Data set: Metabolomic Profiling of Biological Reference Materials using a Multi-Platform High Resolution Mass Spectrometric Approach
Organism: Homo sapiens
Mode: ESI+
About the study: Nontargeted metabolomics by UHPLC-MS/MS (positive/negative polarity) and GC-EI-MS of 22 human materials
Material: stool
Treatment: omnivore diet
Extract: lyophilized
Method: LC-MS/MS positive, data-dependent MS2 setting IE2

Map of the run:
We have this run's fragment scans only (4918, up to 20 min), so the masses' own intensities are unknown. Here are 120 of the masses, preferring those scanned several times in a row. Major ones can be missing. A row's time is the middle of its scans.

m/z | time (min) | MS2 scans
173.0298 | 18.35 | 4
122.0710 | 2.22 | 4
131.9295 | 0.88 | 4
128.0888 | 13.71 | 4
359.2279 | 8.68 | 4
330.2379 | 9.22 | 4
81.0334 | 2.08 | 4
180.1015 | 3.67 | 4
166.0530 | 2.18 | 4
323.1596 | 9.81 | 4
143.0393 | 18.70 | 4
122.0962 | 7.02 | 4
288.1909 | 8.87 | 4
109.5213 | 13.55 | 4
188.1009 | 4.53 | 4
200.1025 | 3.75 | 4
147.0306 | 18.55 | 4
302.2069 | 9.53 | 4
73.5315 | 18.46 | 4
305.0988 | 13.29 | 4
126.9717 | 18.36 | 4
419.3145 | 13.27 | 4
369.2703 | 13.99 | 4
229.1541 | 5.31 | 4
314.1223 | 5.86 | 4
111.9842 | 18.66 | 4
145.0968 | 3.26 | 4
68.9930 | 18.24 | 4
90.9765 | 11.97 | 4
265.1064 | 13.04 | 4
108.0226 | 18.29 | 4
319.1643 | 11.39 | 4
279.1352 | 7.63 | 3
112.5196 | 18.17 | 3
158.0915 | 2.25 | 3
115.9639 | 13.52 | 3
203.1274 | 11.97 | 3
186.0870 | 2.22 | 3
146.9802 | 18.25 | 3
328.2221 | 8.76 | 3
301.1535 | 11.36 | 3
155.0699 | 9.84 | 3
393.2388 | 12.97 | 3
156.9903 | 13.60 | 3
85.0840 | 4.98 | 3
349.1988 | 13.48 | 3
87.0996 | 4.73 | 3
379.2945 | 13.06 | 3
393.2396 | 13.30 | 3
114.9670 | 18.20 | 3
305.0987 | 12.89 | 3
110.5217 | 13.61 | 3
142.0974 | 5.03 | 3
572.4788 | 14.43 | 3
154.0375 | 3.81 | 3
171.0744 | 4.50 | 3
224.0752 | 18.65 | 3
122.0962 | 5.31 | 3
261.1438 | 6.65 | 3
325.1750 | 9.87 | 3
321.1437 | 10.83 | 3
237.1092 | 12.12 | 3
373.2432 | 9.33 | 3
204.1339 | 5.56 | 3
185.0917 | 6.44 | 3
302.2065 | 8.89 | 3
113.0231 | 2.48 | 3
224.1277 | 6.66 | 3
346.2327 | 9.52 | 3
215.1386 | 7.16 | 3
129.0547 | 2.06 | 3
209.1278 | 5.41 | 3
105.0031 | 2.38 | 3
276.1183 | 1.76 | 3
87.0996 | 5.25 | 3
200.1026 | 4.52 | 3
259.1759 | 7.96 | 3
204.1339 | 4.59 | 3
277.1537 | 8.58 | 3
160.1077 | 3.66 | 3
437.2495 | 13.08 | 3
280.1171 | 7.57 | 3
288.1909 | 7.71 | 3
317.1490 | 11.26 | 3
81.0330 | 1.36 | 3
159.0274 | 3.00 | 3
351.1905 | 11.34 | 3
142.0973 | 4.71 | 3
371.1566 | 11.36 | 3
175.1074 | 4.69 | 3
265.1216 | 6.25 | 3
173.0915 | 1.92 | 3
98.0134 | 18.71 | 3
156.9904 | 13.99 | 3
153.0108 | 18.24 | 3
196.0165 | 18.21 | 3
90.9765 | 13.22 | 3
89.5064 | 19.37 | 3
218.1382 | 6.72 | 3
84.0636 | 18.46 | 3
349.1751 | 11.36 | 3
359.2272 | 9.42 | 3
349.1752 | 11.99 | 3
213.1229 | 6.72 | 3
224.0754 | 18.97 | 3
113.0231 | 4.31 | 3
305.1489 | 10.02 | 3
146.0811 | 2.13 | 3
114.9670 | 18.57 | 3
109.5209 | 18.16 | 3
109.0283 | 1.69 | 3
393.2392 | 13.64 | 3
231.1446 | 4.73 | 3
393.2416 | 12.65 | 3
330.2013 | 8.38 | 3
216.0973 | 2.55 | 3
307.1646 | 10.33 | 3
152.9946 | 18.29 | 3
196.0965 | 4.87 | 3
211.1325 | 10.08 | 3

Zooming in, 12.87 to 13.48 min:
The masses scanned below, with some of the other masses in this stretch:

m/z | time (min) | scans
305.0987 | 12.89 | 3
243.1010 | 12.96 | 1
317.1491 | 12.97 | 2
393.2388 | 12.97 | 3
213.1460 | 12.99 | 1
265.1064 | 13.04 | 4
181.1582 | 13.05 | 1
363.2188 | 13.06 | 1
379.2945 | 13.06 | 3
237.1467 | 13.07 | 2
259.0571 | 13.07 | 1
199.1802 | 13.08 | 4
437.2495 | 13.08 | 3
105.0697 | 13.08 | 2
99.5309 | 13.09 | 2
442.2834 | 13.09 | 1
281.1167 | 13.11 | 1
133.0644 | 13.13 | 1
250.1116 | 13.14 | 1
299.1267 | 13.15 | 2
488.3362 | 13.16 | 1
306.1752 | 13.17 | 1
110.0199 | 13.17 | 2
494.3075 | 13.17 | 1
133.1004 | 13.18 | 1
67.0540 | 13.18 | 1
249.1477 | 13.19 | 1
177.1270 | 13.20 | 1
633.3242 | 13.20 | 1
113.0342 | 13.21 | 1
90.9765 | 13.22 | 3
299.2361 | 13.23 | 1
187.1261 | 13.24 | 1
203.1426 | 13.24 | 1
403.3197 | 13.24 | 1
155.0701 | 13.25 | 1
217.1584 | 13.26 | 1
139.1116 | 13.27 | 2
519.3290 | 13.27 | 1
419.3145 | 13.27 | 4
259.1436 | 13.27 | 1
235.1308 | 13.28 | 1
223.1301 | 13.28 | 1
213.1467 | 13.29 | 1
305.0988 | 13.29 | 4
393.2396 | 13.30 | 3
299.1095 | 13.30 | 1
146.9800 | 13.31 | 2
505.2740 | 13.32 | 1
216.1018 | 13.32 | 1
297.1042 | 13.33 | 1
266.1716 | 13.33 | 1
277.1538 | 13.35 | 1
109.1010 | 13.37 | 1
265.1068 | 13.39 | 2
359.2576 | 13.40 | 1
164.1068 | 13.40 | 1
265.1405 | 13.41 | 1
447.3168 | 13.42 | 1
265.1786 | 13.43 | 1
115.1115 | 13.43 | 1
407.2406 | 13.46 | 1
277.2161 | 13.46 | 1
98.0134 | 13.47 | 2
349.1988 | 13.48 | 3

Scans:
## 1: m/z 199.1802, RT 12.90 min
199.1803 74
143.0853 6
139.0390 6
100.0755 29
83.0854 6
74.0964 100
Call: C11H23N2O+; most likely C11H22N2O as [M+H]+. No structure assigned. Likely class: Organic carbonic acids and derivatives.
Candidates for C11H22N2O [M+H]+, with the chance of each: 3-cyclohexyl-1,1-diethylurea, CCN(CC)C(=O)NC1CCCCC1: 0.20; not listed: 0.80
Fragment ions: 199.1803 = precursor; 100.0755 = C5H10NO+ (loss of C6H13N); 83.0854 = C6H11+; 74.0964 = C4H12N+

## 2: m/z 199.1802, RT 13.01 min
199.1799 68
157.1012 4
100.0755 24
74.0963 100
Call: C11H23N2O+; most likely C11H22N2O as [M+H]+. No structure assigned. Likely class: Organic carbonic acids and derivatives.
Candidates for C11H22N2O [M+H]+, with the chance of each: 3-cyclohexyl-1,1-diethylurea, CCN(CC)C(=O)NC1CCCCC1: 0.20; not listed: 0.80
Fragment ions: 199.1799 = precursor; 100.0755 = C5H10NO+ (loss of C6H13N); 74.0963 = C4H12N+

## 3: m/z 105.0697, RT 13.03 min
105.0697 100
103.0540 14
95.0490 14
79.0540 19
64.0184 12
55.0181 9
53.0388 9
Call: Ion formula C8H9+; adduct and structure open.

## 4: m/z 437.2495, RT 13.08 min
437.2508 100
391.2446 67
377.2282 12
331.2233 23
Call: Best ion formula, uncertain: C22H38NaO7+.
Fragment ions: 437.2508 = precursor; 391.2446 = C21H36NaO5+ (loss of CH2O2); 377.2282 = C20H34NaO5+ (loss of C2H4O2); 331.2233 = C19H32NaO3+

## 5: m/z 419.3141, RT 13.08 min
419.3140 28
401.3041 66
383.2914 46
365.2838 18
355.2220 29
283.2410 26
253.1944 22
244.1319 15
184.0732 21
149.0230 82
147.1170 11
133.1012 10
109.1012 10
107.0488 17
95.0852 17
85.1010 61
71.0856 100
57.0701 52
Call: Ion formula C26H43O4+; adduct and structure open. Likely class: Steroids and steroid derivatives.
Fragment ions: 419.3140 = precursor; 401.3041 = C26H41O3+ (loss of H2O); 365.2838 = C26H37O+ (loss of 3 H2O); 283.2410 = C21H31+; 149.0230 = C8H5O3+; 147.1170 = C11H15+; 133.1012 = C10H13+; 109.1012 = C8H13+; 107.0488 = C7H7O+; 95.0852 = C7H11+; 85.1010 = C6H13+; 71.0856 = C5H11+; 57.0701 = C4H9+

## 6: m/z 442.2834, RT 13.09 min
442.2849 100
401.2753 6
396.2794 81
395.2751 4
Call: Losses from the precursor: CH2O2 to 396.2794. Tentative formulas, best first: C21H46ClNO4P+ 0.14. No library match.

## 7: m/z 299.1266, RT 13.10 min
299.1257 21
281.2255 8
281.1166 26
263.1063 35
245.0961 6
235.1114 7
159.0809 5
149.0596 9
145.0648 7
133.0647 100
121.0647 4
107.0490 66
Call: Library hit: Enterolactone; C18H18O4; [M+H]+; O=C1OCC(Cc2cccc(O)c2)C1Cc1cccc(O)c1. No standard was run, so an isomer is possible. Belongs to Furanoid lignans.
Fragment ions: 299.1257 = precursor; 281.1166 = C18H17O3+ (loss of H2O); 263.1063 = C18H15O2+ (loss of 2 H2O); 245.0961 = C18H13O+ (loss of 3 H2O); 235.1114 = C17H15O+ (loss of CH2O2 + H2O); 159.0809 = C11H11O+; 149.0596 = C9H9O2+; 145.0648 = C10H9O+; 133.0647 = C9H9O+; 121.0647 = C8H9O+; 107.0490 = C7H7O+ (piece *Cc1cccc(O)c1)

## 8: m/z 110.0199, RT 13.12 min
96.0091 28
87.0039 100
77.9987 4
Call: Likely inorganic or metal-containing ion.

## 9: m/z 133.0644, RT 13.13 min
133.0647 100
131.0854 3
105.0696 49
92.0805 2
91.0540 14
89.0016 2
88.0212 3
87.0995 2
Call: Ion formula C9H9O+; adduct and structure open.
Fragment ions: 133.0647 = precursor; 105.0696 = C8H9+ (loss of CO); 91.0540 = C7H7+ (loss of C2H2O)

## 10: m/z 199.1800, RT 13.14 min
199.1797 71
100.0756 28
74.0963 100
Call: C11H23N2O+; most likely C11H22N2O as [M+H]+. No structure assigned.
Candidates for C11H22N2O [M+H]+, with the chance of each: 3-cyclohexyl-1,1-diethylurea, CCN(CC)C(=O)NC1CCCCC1: 0.19; not listed: 0.81
Fragment ions: 199.1797 = precursor; 100.0756 = C5H10NO+ (loss of C6H13N); 74.0963 = C4H12N+

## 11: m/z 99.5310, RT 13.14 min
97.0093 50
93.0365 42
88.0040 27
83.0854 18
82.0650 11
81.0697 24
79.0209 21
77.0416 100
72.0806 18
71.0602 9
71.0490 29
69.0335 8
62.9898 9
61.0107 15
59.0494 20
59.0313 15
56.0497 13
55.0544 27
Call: Formula: undetermined. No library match.

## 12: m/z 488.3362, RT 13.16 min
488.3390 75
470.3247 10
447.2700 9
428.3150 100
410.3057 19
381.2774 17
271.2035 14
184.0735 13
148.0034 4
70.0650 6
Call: C29H46NO5+; most likely C29H45NO5 as [M+H]+. No structure assigned. Likely class: Steroids and steroid derivatives.
Fragment ions: 488.3390 = precursor; 470.3247 = C29H44NO4+ (loss of H2O); 428.3150 = C27H42NO3+ (loss of C2H4O2); 410.3057 = C27H40NO2+ (loss of C2H6O3); 381.2774 = C26H37O2+; 70.0650 = C4H8N+

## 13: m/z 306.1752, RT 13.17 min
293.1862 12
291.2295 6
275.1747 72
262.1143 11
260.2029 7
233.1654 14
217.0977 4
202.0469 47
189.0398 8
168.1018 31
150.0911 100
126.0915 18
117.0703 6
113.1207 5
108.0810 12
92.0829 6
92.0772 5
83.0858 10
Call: Fragments with one fitting formula: 126.0915 C7H12NO+, 108.0810 C7H10N+, 83.0858 C6H11+. Formula: undetermined. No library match.

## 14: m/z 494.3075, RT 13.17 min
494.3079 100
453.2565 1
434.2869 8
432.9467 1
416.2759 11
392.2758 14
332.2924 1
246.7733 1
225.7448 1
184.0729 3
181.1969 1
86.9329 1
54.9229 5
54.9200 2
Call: Losses from the precursor: C2H4O2 to 434.2869. Tentative formulas, best first: C25H45NNaO7+ 0.28. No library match.

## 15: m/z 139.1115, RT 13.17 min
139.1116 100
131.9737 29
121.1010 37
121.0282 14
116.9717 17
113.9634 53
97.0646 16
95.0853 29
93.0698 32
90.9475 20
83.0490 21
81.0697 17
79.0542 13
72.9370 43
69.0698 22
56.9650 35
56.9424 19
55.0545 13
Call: Ion formula C9H15O+; adduct and structure open.

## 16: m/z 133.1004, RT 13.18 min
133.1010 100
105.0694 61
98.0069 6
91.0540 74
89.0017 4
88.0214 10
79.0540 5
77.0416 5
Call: Ion formula C10H13+; adduct and structure open.
Fragment ions: 133.1010 = precursor; 105.0694 = C8H9+ (loss of C2H4); 91.0540 = C7H7+ (loss of C3H6); 79.0540 = C6H7+ (loss of C4H6)

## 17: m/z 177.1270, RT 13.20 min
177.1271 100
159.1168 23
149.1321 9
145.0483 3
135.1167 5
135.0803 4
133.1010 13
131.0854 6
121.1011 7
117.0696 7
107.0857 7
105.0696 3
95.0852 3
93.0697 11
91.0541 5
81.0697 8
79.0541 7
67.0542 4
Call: Ion formula C12H17O+; adduct and structure open.
Fragment ions: 177.1271 = precursor; 159.1168 = C12H15+ (loss of H2O); 149.1321 = C11H17+ (loss of CO); 135.1167 = C10H15+ (loss of C2H2O); 135.0803 = C9H11O+ (loss of C3H6); 133.1010 = C10H13+ (loss of C2H4O); 131.0854 = C10H11+ (loss of C2H6O); 121.1011 = C9H13+ (loss of C3H4O); 117.0696 = C9H9+ (loss of C3H8O); 107.0857 = C8H11+ (loss of C4H6O); 105.0696 = C8H9+ (loss of C4H8O); 95.0852 = C7H11+ (loss of C5H6O); 93.0697 = C7H9+ (loss of C5H8O); 91.0541 = C7H7+ (loss of C5H10O); 81.0697 = C6H9+ (loss of C6H8O); 79.0541 = C6H7+ (loss of C6H10O); 67.0542 = C5H7+

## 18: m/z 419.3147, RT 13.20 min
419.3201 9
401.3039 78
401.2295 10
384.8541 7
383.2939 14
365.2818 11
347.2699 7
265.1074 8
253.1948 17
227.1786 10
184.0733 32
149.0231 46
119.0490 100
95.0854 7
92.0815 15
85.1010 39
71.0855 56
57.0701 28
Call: Formula only (level 4): ion C26H43O4+; adduct uncertain.
Fragment ions: 401.3039 = C26H41O3+ (loss of H2O); 383.2939 = C26H39O2+ (loss of 2 H2O); 227.1786 = C17H23+; 149.0231 = C8H5O3+; 119.0490 = C8H7O+; 95.0854 = C7H11+; 85.1010 = C6H13+; 71.0855 = C5H11+; 57.0701 = C4H9+

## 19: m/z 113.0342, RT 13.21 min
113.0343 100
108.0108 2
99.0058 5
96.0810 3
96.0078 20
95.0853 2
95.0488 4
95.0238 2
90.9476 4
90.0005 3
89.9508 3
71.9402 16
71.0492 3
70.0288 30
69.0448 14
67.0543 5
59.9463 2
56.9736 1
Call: [M+H]+ of C4H4N2O2; best candidate, uncertain: Uracil, O=c1cc[nH]c(=O)[nH]1.
Candidates for C4H4N2O2 [M+H]+, with the chance of each: Uracil, O=c1cc[nH]c(=O)[nH]1: 0.62; not listed: 0.38
Fragment ions: 113.0343 = precursor; 96.0078 = C4H2NO2+ (loss of NH3); 95.0238 = C4H3N2O+ (loss of H2O); 70.0288 = C3H4NO+ (loss of HNCO); 69.0448 = C3H5N2+ (loss of CO2)

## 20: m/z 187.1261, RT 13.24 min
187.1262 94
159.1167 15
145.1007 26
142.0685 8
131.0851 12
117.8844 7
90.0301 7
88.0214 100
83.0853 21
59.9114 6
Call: [M+H]+ of C9H18N2S; best candidate, uncertain: 3-cyclohexyl-1,1-dimethylthiourea, CN(C)C(=S)NC1CCCCC1.
Candidates for C9H18N2S [M+H]+, with the chance of each: 3-cyclohexyl-1,1-dimethylthiourea, CN(C)C(=S)NC1CCCCC1: 0.54; not listed: 0.46
Fragment ions: 187.1262 = precursor; 142.0685 = C7H12NS+ (loss of C2H7N); 88.0214 = C3H6NS+ (loss of C6H13N); 83.0853 = C6H11+

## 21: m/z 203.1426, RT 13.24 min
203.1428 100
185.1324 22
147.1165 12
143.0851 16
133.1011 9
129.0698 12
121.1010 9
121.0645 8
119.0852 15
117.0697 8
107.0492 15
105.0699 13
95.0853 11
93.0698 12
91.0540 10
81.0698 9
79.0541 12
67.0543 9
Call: Ion formula C14H19O+; adduct and structure open.
Fragment ions: 203.1428 = precursor; 185.1324 = C14H17+ (loss of H2O); 147.1165 = C11H15+ (loss of C3H4O); 143.0851 = C11H11+ (loss of C3H8O); 133.1011 = C10H13+ (loss of C4H6O); 129.0698 = C10H9+ (loss of C4H10O); 121.1010 = C9H13+ (loss of C5H6O); 121.0645 = C8H9O+ (loss of C6H10); 119.0852 = C9H11+ (loss of C5H8O); 117.0697 = C9H9+ (loss of C5H10O); 107.0492 = C7H7O+ (loss of C7H12); 105.0699 = C8H9+ (loss of C6H10O); 95.0853 = C7H11+; 93.0698 = C7H9+; 91.0540 = C7H7+; 81.0698 = C6H9+; 79.0541 = C6H7+; 67.0543 = C5H7+

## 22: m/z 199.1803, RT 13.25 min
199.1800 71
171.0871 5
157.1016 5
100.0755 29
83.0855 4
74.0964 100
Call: C11H23N2O+; most likely C11H22N2O as [M+H]+. No structure assigned. Likely class: Organic carbonic acids and derivatives.
Candidates for C11H22N2O [M+H]+, with the chance of each: 3-cyclohexyl-1,1-diethylurea, CCN(CC)C(=O)NC1CCCCC1: 0.20; not listed: 0.80
Fragment ions: 199.1800 = precursor; 100.0755 = C5H10NO+ (loss of C6H13N); 83.0855 = C6H11+; 74.0964 = C4H12N+

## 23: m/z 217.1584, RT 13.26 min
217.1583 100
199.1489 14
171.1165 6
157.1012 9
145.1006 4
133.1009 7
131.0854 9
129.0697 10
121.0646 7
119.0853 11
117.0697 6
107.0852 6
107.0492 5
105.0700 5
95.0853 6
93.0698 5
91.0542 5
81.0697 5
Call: Ion formula C15H21O+; adduct and structure open.
Fragment ions: 217.1583 = precursor; 171.1165 = C13H15+ (loss of C2H6O); 157.1012 = C12H13+ (loss of C3H8O); 145.1006 = C11H13+ (loss of C4H8O); 133.1009 = C10H13+ (loss of C5H8O); 131.0854 = C10H11+ (loss of C5H10O); 129.0697 = C10H9+ (loss of C5H12O); 121.0646 = C8H9O+ (loss of C7H12); 119.0853 = C9H11+ (loss of C6H10O); 117.0697 = C9H9+; 107.0852 = C8H11+; 107.0492 = C7H7O+; 105.0700 = C8H9+; 95.0853 = C7H11+; 93.0698 = C7H9+; 91.0542 = C7H7+; 81.0697 = C6H9+

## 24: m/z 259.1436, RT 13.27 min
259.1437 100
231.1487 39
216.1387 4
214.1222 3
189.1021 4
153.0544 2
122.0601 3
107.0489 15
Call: Ion formula C15H19N2O2+; adduct and structure open.
Fragment ions: 259.1437 = precursor; 231.1487 = C14H19N2O+ (loss of CO); 216.1387 = C14H18NO+ (loss of HNCO); 214.1222 = C14H16NO+ (loss of CH3NO); 189.1021 = C11H13N2O+ (loss of C4H6O); 122.0601 = C7H8NO+; 107.0489 = C7H7O+

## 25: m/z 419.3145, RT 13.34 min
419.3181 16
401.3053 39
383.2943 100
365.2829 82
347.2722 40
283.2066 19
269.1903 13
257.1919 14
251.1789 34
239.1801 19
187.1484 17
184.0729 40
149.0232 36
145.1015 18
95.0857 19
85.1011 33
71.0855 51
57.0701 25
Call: Precursor ion composition C26H43O4+; no structure assigned.
Fragment ions: 419.3181 = precursor; 401.3053 = C26H41O3+ (loss of H2O); 383.2943 = C26H39O2+ (loss of 2 H2O); 365.2829 = C26H37O+ (loss of 3 H2O); 347.2722 = C26H35+; 187.1484 = C14H19+; 149.0232 = C8H5O3+; 145.1015 = C11H13+; 95.0857 = C7H11+; 85.1011 = C6H13+; 71.0855 = C5H11+; 57.0701 = C4H9+

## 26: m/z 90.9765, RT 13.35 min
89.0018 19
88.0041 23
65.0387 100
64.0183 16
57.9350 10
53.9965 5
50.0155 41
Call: Formula: undetermined. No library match.

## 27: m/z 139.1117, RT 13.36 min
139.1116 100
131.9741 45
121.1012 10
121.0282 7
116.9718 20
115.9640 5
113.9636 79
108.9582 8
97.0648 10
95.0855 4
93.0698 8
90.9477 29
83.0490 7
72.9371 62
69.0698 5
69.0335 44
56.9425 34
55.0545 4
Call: Best ion formula, uncertain: C9H15O+. Much of the strong signal is not assigned to this ion.

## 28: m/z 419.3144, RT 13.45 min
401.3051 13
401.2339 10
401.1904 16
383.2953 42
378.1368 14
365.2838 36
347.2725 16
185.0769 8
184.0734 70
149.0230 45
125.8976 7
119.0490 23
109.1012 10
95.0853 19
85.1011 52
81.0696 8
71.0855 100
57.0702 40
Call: Losses from the precursor: H2O to 401.3051, 3 H2O to 365.2838. Fragments with one fitting formula: 109.1012 C8H13+, 95.0853 C7H11+, 85.1011 C6H13+, 81.0696 C6H9+, 71.0855 C5H11+, 57.0702 C4H9+. Formula: undetermined. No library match.

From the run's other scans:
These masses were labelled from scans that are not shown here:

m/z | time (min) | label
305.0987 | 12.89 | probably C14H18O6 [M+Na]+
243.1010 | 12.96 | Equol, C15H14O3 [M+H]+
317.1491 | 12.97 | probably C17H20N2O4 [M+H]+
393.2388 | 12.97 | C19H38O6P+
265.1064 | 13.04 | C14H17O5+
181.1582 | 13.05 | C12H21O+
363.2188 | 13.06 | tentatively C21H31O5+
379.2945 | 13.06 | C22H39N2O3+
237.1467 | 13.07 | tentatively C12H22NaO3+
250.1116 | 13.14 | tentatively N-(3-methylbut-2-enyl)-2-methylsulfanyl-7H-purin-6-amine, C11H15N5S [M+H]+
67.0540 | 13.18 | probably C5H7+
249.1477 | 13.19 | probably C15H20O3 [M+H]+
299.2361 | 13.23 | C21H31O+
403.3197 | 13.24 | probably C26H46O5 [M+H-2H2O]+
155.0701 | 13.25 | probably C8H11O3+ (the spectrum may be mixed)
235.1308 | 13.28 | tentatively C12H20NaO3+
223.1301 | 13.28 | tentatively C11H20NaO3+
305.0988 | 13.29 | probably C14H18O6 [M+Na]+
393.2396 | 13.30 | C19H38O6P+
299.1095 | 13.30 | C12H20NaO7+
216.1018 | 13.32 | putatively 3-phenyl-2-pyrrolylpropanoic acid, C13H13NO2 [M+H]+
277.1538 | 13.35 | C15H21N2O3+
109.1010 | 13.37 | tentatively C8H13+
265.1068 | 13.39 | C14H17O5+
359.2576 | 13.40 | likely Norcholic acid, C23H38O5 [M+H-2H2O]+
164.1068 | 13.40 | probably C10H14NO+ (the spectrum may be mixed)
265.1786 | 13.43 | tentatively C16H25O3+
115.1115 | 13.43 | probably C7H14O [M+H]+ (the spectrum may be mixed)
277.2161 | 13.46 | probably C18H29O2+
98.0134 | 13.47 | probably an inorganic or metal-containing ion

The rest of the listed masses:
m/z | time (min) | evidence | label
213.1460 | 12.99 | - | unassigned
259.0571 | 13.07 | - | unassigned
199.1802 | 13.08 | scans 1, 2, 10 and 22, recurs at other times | probably C11H22N2O [M+H]+ (perhaps background, or a peak's tail)
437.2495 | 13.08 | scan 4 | tentatively C22H38NaO7+
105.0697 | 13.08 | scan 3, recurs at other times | probably C8H9+ (perhaps background, or a peak's tail)
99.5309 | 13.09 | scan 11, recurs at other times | unassigned (perhaps background, or a peak's tail)
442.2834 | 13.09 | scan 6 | unassigned
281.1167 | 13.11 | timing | probably [M+H-H2O]+ of the molecule that gives 299.1267 (putatively Enterolactone)
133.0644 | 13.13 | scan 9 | C9H9O+
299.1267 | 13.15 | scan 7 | putatively Enterolactone, C18H18O4 [M+H]+
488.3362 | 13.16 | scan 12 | probably C29H45NO5 [M+H]+
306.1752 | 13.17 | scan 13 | unassigned
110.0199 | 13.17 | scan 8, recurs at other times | probably an inorganic or metal-containing ion (perhaps background, or a peak's tail)
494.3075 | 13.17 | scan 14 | unassigned
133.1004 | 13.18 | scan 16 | C10H13+
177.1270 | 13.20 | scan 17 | C12H17O+
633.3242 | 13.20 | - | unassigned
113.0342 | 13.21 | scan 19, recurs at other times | tentatively Uracil, C4H4N2O2 [M+H]+ (perhaps background, or a peak's tail)
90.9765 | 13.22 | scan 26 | unassigned
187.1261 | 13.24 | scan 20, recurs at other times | tentatively 3-cyclohexyl-1,1-dimethylthiourea, C9H18N2S [M+H]+ (perhaps background, or a peak's tail)
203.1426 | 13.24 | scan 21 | C14H19O+
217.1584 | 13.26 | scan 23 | C15H21O+
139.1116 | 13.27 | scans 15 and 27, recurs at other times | probably C9H15O+ (perhaps background, or a peak's tail)
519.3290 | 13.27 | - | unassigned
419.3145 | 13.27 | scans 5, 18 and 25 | C26H43O4+
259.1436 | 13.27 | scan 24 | C15H19N2O2+
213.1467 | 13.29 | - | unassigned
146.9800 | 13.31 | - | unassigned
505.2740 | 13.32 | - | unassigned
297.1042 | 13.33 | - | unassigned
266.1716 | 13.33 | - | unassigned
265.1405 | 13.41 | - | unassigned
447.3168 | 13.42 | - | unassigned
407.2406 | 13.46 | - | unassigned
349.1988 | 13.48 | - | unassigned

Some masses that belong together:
- At 13.15 min, 2 masses probably come from one molecule, putatively Enterolactone (C18H18O4): 299.1267 [M+H]+ and 281.1167 [M+H-H2O]+.